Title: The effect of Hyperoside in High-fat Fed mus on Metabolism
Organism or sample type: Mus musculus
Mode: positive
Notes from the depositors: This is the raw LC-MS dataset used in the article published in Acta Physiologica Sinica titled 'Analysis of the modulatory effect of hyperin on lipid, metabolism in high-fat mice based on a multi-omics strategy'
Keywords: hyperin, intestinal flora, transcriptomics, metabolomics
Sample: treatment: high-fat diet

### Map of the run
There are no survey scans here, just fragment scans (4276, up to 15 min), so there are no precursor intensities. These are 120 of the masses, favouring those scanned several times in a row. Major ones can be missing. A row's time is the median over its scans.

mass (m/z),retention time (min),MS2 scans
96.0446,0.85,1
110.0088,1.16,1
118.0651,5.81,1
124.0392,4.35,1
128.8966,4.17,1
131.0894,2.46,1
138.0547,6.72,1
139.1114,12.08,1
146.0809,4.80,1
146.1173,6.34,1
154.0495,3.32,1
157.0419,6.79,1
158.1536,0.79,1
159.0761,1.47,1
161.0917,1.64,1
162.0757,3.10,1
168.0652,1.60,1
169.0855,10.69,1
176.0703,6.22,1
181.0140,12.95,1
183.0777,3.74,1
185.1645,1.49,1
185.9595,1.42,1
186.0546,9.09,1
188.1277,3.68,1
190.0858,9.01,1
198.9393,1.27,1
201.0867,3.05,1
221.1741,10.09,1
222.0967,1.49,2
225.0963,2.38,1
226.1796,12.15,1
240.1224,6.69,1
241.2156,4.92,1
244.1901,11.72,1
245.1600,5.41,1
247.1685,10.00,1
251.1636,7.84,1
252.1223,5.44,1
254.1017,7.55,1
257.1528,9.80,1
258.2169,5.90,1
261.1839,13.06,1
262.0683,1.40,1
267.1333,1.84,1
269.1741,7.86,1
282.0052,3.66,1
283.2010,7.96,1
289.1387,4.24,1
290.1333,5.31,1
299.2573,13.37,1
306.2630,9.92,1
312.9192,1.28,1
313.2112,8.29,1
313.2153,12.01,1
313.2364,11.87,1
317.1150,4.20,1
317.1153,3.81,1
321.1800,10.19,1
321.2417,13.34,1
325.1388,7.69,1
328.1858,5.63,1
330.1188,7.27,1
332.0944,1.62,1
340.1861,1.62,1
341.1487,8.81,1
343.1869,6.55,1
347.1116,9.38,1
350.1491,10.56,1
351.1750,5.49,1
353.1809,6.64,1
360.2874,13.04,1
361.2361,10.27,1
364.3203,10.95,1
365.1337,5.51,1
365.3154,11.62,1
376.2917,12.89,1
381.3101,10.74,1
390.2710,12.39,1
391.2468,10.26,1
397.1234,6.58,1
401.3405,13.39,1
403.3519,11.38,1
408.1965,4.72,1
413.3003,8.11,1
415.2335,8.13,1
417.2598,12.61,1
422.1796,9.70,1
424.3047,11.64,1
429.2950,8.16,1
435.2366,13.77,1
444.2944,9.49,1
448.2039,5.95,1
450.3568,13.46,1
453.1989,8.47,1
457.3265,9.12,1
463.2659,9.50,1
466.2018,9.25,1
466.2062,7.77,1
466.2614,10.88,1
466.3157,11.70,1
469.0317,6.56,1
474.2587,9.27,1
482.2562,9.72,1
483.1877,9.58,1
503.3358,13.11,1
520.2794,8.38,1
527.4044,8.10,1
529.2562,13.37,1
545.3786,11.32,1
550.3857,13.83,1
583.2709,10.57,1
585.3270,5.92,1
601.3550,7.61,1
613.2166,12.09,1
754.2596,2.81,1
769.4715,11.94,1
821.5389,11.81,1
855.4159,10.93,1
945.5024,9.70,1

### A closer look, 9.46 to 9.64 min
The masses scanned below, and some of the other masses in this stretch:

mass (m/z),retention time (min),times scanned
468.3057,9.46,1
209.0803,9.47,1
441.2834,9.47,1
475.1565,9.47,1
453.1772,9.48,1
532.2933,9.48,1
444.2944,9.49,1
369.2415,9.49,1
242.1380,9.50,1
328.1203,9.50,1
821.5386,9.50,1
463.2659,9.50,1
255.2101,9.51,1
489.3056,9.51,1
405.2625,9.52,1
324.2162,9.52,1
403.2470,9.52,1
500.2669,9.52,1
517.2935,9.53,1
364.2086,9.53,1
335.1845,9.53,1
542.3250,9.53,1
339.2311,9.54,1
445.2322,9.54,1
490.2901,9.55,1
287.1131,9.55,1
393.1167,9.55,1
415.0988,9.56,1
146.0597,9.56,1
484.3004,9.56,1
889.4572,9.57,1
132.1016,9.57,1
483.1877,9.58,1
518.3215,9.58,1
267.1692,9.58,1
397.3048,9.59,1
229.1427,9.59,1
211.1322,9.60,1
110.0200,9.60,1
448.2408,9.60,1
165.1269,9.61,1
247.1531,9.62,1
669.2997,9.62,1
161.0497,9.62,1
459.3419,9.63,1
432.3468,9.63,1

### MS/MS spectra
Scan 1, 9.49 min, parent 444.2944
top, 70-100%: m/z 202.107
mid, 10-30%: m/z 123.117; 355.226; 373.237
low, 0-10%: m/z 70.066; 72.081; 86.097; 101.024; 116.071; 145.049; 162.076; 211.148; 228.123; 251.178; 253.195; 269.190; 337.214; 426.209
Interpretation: Assigned ions: 373.237 C23H33O4+, 355.226 C23H31O3+, 202.107 C9H16NO4+. Ion formula probably C23H42NO7+. Estimated probability 0.53.

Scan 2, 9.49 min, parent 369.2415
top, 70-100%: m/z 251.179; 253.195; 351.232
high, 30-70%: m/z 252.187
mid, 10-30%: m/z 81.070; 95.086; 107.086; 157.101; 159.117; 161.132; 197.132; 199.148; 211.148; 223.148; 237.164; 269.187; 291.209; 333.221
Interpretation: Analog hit: a known compound | CC(C(O)CC(=O)O)C1CCC2C3C(O)CC4CC(O)CCC4(C)C3CCC12C | [M+H-2H2O]+ | delta -4.0313 | -H4. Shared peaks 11, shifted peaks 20. That gives C24H33O3+. The link is tentative.

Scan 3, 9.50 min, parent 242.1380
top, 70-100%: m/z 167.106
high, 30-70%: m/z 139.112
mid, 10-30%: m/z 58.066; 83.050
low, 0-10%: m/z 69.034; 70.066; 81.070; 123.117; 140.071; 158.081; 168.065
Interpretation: Likely formula C12H19NO4 ([M+H]+, ion C12H20NO4+). Estimated probability 0.95. Class: Carboxylic acids and derivatives.
Ranked candidates for C12H19NO4 [M+H]+:
CC(C)=CC(=O)CC(C)CC(=O)NCC(=O)O (in silico): 13%
something else: 87%

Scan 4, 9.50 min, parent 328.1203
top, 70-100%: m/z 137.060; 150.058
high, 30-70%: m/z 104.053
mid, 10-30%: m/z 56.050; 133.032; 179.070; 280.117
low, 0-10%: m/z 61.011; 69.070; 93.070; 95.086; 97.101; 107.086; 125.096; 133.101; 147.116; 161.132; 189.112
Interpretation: Likely formula C15H21NO5S ([M+H]+, ion C15H22NO5S+). Estimated probability 0.99. Class: Carboxylic acids and derivatives.
Ranked candidates for C15H21NO5S [M+H]+:
COc1cc(CCC(=O)NC(CCSC)C(=O)O)ccc1O (in silico): 20%
COc1ccc(CCC(=O)NC(CCSC)C(=O)O)cc1O (in silico): 4%
something else: 76%

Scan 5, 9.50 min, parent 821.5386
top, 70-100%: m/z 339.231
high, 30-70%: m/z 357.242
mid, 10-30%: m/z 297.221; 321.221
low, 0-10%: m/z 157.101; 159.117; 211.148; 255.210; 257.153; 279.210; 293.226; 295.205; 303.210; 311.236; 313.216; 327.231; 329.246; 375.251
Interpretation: Peaks explained: 357.242 C23H33O3+, 339.231 C23H31O2+. The ion is C46H77O12+. Estimated probability 0.94. Class: Steroids and steroid derivatives.

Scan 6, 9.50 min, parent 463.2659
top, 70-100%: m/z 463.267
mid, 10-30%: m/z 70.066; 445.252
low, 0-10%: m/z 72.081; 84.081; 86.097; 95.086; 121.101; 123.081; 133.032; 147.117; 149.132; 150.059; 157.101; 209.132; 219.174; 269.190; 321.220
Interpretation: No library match. No confident formula. By mass alone: 157.101 C12H13+, 123.081 C8H11O+, 121.101 C9H13+, 86.097 C5H12N+, 84.081 C5H10N+.

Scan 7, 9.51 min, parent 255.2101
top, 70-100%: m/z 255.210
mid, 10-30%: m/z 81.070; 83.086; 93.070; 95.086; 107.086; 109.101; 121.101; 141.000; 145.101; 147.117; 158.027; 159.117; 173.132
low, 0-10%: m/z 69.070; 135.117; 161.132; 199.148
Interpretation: Ion formula probably C19H27+. Estimated probability 0.53.

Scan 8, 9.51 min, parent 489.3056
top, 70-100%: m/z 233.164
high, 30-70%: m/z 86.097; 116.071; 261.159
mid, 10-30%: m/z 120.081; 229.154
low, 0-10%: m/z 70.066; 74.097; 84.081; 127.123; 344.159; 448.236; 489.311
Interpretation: Likely formula C26H40N4O5 ([M+H]+, ion C26H41N4O5+). Estimated probability 0.97. Class: Polypeptides.
Ranked candidates for C26H40N4O5 [M+H]+:
CCC(C)C(N)C(=O)NC(Cc1ccccc1)C(=O)NC(C(=O)N1CCCC1C(=O)O)C(C)CC (in silico): 9%
CCC(C)C(N)C(=O)NC(Cc1ccccc1)C(=O)NC(CC(C)C)C(=O)N1CCCC1C(=O)O (in silico): 3%
CCC(C)C(NC(=O)C(Cc1ccccc1)NC(=O)C(N)CC(C)C)C(=O)N1CCCC1C(=O)O (in silico): 3%
something else: 85%

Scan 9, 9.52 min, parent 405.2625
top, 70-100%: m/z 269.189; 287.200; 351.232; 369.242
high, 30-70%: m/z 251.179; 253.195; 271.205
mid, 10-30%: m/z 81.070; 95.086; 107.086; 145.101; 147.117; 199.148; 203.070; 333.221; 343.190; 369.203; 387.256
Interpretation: The ion is C24H37O5+. Estimated probability 1.00. Class: Steroids and steroid derivatives.

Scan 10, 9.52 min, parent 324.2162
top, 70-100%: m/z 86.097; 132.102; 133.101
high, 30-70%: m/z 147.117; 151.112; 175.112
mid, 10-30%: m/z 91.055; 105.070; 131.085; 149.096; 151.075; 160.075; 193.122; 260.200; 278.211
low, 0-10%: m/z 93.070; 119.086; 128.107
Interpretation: [M+H]+ of C18H29NO4: JA-L-Ile, CCC=CCC1C(=O)CCC1CC(=O)NC(C(=O)O)C(C)CC, or an isomer much like it. Estimated probability 0.92. Class: Carboxylic acids and derivatives.

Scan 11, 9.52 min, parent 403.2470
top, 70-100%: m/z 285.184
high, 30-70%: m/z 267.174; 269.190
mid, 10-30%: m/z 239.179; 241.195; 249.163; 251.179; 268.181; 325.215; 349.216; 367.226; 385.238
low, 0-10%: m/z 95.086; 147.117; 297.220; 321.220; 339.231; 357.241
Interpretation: The ion is C24H35O5+. Estimated probability 0.99. Class: Steroids and steroid derivatives.

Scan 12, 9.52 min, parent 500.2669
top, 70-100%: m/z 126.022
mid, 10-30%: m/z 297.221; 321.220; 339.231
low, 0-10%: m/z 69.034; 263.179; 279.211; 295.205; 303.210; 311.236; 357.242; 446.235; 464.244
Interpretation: The ion is C25H42NO7S+. Estimated probability 0.91.
Ranked candidates for C25H41NO7S [M+H]+:
CC(CC(=O)NCCS(=O)(=O)O)C1CCC2C3C(O)C(O)C4CC(=O)CCC4(C)C3CCC12C (in silico): 11%
CC(CC(=O)NCCS(=O)(=O)O)C1CCC2C3CC(=O)C4CC(O)C(O)CC4(C)C3CCC12C (in silico): 5%
something else: 84%

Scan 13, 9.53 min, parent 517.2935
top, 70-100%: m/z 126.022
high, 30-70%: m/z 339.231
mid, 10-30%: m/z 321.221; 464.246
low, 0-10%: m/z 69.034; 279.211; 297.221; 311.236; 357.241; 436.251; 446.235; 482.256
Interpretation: Fragments: 464.246 C25H38NO5S+, 446.235 C25H36NO4S+, 126.022 C2H8NO3S+. Ion formula probably C25H45N2O7S+. Estimated probability 0.74.

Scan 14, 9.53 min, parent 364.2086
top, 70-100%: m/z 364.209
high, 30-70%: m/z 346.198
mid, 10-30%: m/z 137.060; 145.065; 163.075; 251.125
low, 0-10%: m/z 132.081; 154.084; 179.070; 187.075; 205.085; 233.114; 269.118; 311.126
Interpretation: Assigned ions: 346.198 C18H29NNaO4+, 251.125 C12H20NaO4+, 145.065 C10H9O+, 137.060 C8H9O2+. Likely formula C18H31NO5 ([M+Na]+, ion C18H31NNaO5+). Estimated probability 0.76.

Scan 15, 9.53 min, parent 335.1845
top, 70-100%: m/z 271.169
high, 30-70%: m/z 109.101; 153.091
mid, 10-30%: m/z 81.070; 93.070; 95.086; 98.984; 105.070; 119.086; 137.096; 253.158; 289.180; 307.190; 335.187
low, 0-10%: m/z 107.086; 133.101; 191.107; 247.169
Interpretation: Assigned product ions: 289.180 C18H25O3+, 271.169 C18H23O2+, 253.158 C18H21O+, 153.091 C9H13O2+, 137.096 C9H13O+, 109.101 C8H13+. The ion is C19H27O5+. Estimated probability 0.98.

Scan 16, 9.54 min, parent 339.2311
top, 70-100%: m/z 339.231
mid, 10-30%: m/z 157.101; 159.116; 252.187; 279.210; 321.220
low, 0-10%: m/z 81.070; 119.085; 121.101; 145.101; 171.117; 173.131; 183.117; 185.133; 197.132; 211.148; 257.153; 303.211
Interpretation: The ion is C23H31O2+. Estimated probability 0.99. Class: Steroids and steroid derivatives.

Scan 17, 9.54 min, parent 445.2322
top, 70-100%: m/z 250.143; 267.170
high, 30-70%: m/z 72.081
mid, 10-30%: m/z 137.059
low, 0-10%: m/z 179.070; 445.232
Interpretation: [M+H]+ of C24H32N2O6; best candidate, uncertain: JBIR-94, COc1cc(CCC(=O)NCCCCNC(=O)CCc2ccc(O)c(OC)c2)ccc1O. Estimated probability 0.70. Class: Phenols.
Ranked candidates for C24H32N2O6 [M+H]+:
JBIR-94, COc1cc(CCC(=O)NCCCCNC(=O)CCc2ccc(O)c(OC)c2)ccc1O: 70%
something else: 30%

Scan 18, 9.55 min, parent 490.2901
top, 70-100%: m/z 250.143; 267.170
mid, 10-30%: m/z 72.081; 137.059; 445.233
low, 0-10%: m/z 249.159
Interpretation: Ion formula probably C26H40N3O6+. Estimated probability 0.55.

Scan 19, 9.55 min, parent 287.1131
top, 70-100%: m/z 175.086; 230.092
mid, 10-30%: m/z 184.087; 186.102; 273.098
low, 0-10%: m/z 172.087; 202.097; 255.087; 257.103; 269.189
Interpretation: Likely formula C14H14N4O3 ([M+H]+, ion C14H15N4O3+). Estimated probability 0.95. Class: Pteridines and derivatives.
Ranked candidates for C14H14N4O3 [M+H]+:
10-(methoxymethyl)-7,8-dimethylbenzo[g]pteridine-2,4-dione, COCn1c2nc(=O)[nH]c(=O)c-2nc2cc(C)c(C)cc21: 32%
10-(2-hydroxyethyl)-7,8-dimethylbenzo[g]pteridine-2,4-dione, Cc1cc2nc3c(=O)[nH]c(=O)nc-3n(CCO)c2cc1C: 8%
COCn1c(=O)nc(O)c2nc3cc(C)c(C)cc3nc21 (in silico): 4%
Cc1cc2c(cc1C)[n+]([O-])c1c(=O)n(C)c(=O)nc-1n2C: 3%
something else: 53%

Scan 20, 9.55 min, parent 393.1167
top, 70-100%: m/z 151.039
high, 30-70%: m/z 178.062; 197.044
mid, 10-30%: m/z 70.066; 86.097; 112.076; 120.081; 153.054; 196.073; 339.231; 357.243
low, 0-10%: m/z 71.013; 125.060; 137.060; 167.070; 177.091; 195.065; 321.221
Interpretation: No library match. No confident formula. By mass alone: 153.054 C8H9O3+, 125.060 C7H9O2+, 120.081 C8H10N+, 112.076 C6H10NO+, 86.097 C5H12N+.

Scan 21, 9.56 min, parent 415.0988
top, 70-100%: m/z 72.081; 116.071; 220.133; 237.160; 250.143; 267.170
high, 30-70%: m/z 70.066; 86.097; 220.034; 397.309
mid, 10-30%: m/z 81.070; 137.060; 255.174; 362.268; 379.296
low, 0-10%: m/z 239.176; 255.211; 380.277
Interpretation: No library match. No confident formula. By mass alone: 137.060 C8H9O2+, 116.071 C5H10NO2+, 86.097 C5H12N+.

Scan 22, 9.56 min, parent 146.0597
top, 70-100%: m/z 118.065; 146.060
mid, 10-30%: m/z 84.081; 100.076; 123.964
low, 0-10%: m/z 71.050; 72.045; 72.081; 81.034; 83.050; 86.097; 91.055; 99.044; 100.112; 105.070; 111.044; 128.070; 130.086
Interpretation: The ion is C9H8NO+. Estimated probability 1.00. Class: Indoles and derivatives.

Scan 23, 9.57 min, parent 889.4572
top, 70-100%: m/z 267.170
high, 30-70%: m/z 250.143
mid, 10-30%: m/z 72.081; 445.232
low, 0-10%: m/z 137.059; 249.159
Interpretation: Appears at about the same time as scan 17, and the two masses fit one molecule, C24H32N2O6, as [M+H]+ there and [2M+H]+ here. The ion is then C48H65N4O12+.

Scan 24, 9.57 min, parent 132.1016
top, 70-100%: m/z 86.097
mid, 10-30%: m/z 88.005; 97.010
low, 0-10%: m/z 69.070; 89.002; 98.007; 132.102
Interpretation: Likely formula C6H13NO2 ([M+H]+, ion C6H14NO2+). Estimated probability 1.00. Class: Carboxylic acids and derivatives.
Ranked candidates for C6H13NO2 [M+H]+:
Leucine, CC(C)CC(N)C(=O)O: 13%
Isoleucine, CCC(C)C(N)C(=O)O: 6%
Norleucine, CCCCC(N)C(=O)O: 4%
something else: 77%

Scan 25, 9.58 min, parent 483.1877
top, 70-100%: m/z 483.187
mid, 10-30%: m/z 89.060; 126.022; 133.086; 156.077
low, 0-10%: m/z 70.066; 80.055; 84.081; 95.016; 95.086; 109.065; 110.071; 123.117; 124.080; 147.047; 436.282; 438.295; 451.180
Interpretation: Elutes with scan 17, and together they fit one molecule, C24H32N2O6, as [M+H]+ there and [M+K]+ here. [M+K]+ of C24H32N2O6; best candidate, uncertain: JBIR-94, COc1cc(CCC(=O)NCCCCNC(=O)CCc2ccc(O)c(OC)c2)ccc1O. This ion alone may not settle the call. Estimated probability 0.59.

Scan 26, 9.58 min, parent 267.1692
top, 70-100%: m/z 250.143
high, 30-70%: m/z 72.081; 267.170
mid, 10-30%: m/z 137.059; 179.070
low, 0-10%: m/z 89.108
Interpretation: Fragments: 250.143 C14H20NO3+, 137.059 C8H9O2+, 72.081 C4H10N+. [M+H]+ of C14H22N2O3; a weak lead is COc1cc(CCC(=O)NCCCCN)ccc1O or something close to it. Estimated probability 0.53. Class: Phenols.
Ranked candidates for C14H22N2O3 [M+H]+:
COc1cc(CCC(=O)NCCCCN)ccc1O: 45%
something else: 55%

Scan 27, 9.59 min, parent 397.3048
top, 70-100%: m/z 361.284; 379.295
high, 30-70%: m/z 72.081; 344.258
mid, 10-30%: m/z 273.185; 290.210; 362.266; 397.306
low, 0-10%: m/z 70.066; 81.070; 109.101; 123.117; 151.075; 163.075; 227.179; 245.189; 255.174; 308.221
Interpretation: Fragment formulas: 379.295 C22H39N2O3+, 361.284 C22H37N2O2+, 344.258 C22H34NO2+. The ion is C22H41N2O4+. Estimated probability 0.97.

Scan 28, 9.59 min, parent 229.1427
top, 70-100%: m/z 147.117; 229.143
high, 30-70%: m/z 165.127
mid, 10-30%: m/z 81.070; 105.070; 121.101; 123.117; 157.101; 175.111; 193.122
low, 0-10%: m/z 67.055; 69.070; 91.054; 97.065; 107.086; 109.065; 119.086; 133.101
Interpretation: The ion is C12H21O4+. Estimated probability 1.00.

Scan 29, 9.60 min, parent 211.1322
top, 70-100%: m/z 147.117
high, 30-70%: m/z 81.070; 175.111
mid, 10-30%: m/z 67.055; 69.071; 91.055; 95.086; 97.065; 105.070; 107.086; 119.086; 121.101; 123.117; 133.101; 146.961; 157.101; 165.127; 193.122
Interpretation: The ion is C12H19O3+. May be an in-source fragment. Estimated probability 1.00.

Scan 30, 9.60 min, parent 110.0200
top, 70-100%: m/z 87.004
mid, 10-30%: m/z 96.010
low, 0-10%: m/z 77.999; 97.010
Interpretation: Likely inorganic or metal-containing ion. Estimated probability 0.92.

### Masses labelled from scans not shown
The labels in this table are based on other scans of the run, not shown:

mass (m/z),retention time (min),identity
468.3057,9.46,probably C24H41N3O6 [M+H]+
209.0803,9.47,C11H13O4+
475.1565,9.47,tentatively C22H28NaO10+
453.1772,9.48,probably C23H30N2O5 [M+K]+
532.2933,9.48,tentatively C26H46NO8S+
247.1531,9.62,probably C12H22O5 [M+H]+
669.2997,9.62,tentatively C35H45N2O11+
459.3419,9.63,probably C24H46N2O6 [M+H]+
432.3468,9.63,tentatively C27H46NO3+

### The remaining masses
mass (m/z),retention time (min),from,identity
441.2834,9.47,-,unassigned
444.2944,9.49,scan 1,tentatively C23H42NO7+
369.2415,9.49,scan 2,C24H33O3+
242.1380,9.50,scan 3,probably C12H19NO4 [M+H]+
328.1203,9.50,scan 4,probably C15H21NO5S [M+H]+
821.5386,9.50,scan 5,C46H77O12+
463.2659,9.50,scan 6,unassigned
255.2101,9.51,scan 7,tentatively C19H27+
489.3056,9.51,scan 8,probably C26H40N4O5 [M+H]+
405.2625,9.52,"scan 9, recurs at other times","C24H37O5+ (perhaps background, or a peak's tail)"
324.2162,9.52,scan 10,"JA-L-Ile or an isomer, C18H29NO4 [M+H]+"
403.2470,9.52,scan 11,C24H35O5+
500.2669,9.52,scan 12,C25H42NO7S+
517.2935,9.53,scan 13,tentatively C25H45N2O7S+
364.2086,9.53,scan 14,probably C18H31NO5 [M+Na]+
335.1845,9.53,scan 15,C19H27O5+
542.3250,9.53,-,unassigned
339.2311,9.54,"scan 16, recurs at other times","C23H31O2+ (perhaps background, or a peak's tail)"
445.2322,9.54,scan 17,"tentatively JBIR-94, C24H32N2O6 [M+H]+"
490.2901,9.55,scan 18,tentatively C26H40N3O6+
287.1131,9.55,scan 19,probably C14H14N4O3 [M+H]+
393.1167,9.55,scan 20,unassigned
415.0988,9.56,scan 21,unassigned
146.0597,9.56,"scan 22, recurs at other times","C9H8NO+ (perhaps background, or a peak's tail)"
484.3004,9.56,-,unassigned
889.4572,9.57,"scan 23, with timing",probably [2M+H]+ of the molecule that gives 445.2322 (tentatively JBIR-94)
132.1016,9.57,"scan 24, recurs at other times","probably C6H13NO2 [M+H]+ (perhaps background, or a peak's tail)"
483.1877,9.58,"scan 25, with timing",probably [M+K]+ of the molecule that gives 445.2322 (tentatively JBIR-94)
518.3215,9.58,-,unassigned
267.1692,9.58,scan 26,"tentatively COc1cc(CCC(=O)NCCCCN)ccc1O or an isomer, C14H22N2O3 [M+H]+"
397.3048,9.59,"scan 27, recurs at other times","C22H41N2O4+ (perhaps background, or a peak's tail)"
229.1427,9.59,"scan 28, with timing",probably [M+H-H2O]+ of the molecule that gives 247.1531 (C12H22O5)
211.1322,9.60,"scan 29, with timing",probably [M+H-2H2O]+ of the molecule that gives 247.1531 (C12H22O5)
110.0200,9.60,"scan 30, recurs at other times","probably an inorganic or metal-containing ion (perhaps background, or a peak's tail)"
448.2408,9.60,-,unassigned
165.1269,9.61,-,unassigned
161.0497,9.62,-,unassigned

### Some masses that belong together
- At 9.54 min, 3 masses probably come from one molecule, tentatively JBIR-94 (C24H32N2O6): 445.2322 [M+H]+, 483.1877 [M+K]+ and 889.4572 [2M+H]+.
- At 9.62 min, 3 masses probably come from one molecule, C12H22O5: 247.1531 [M+H]+, 229.1427 [M+H-H2O]+ and 211.1322 [M+H-2H2O]+.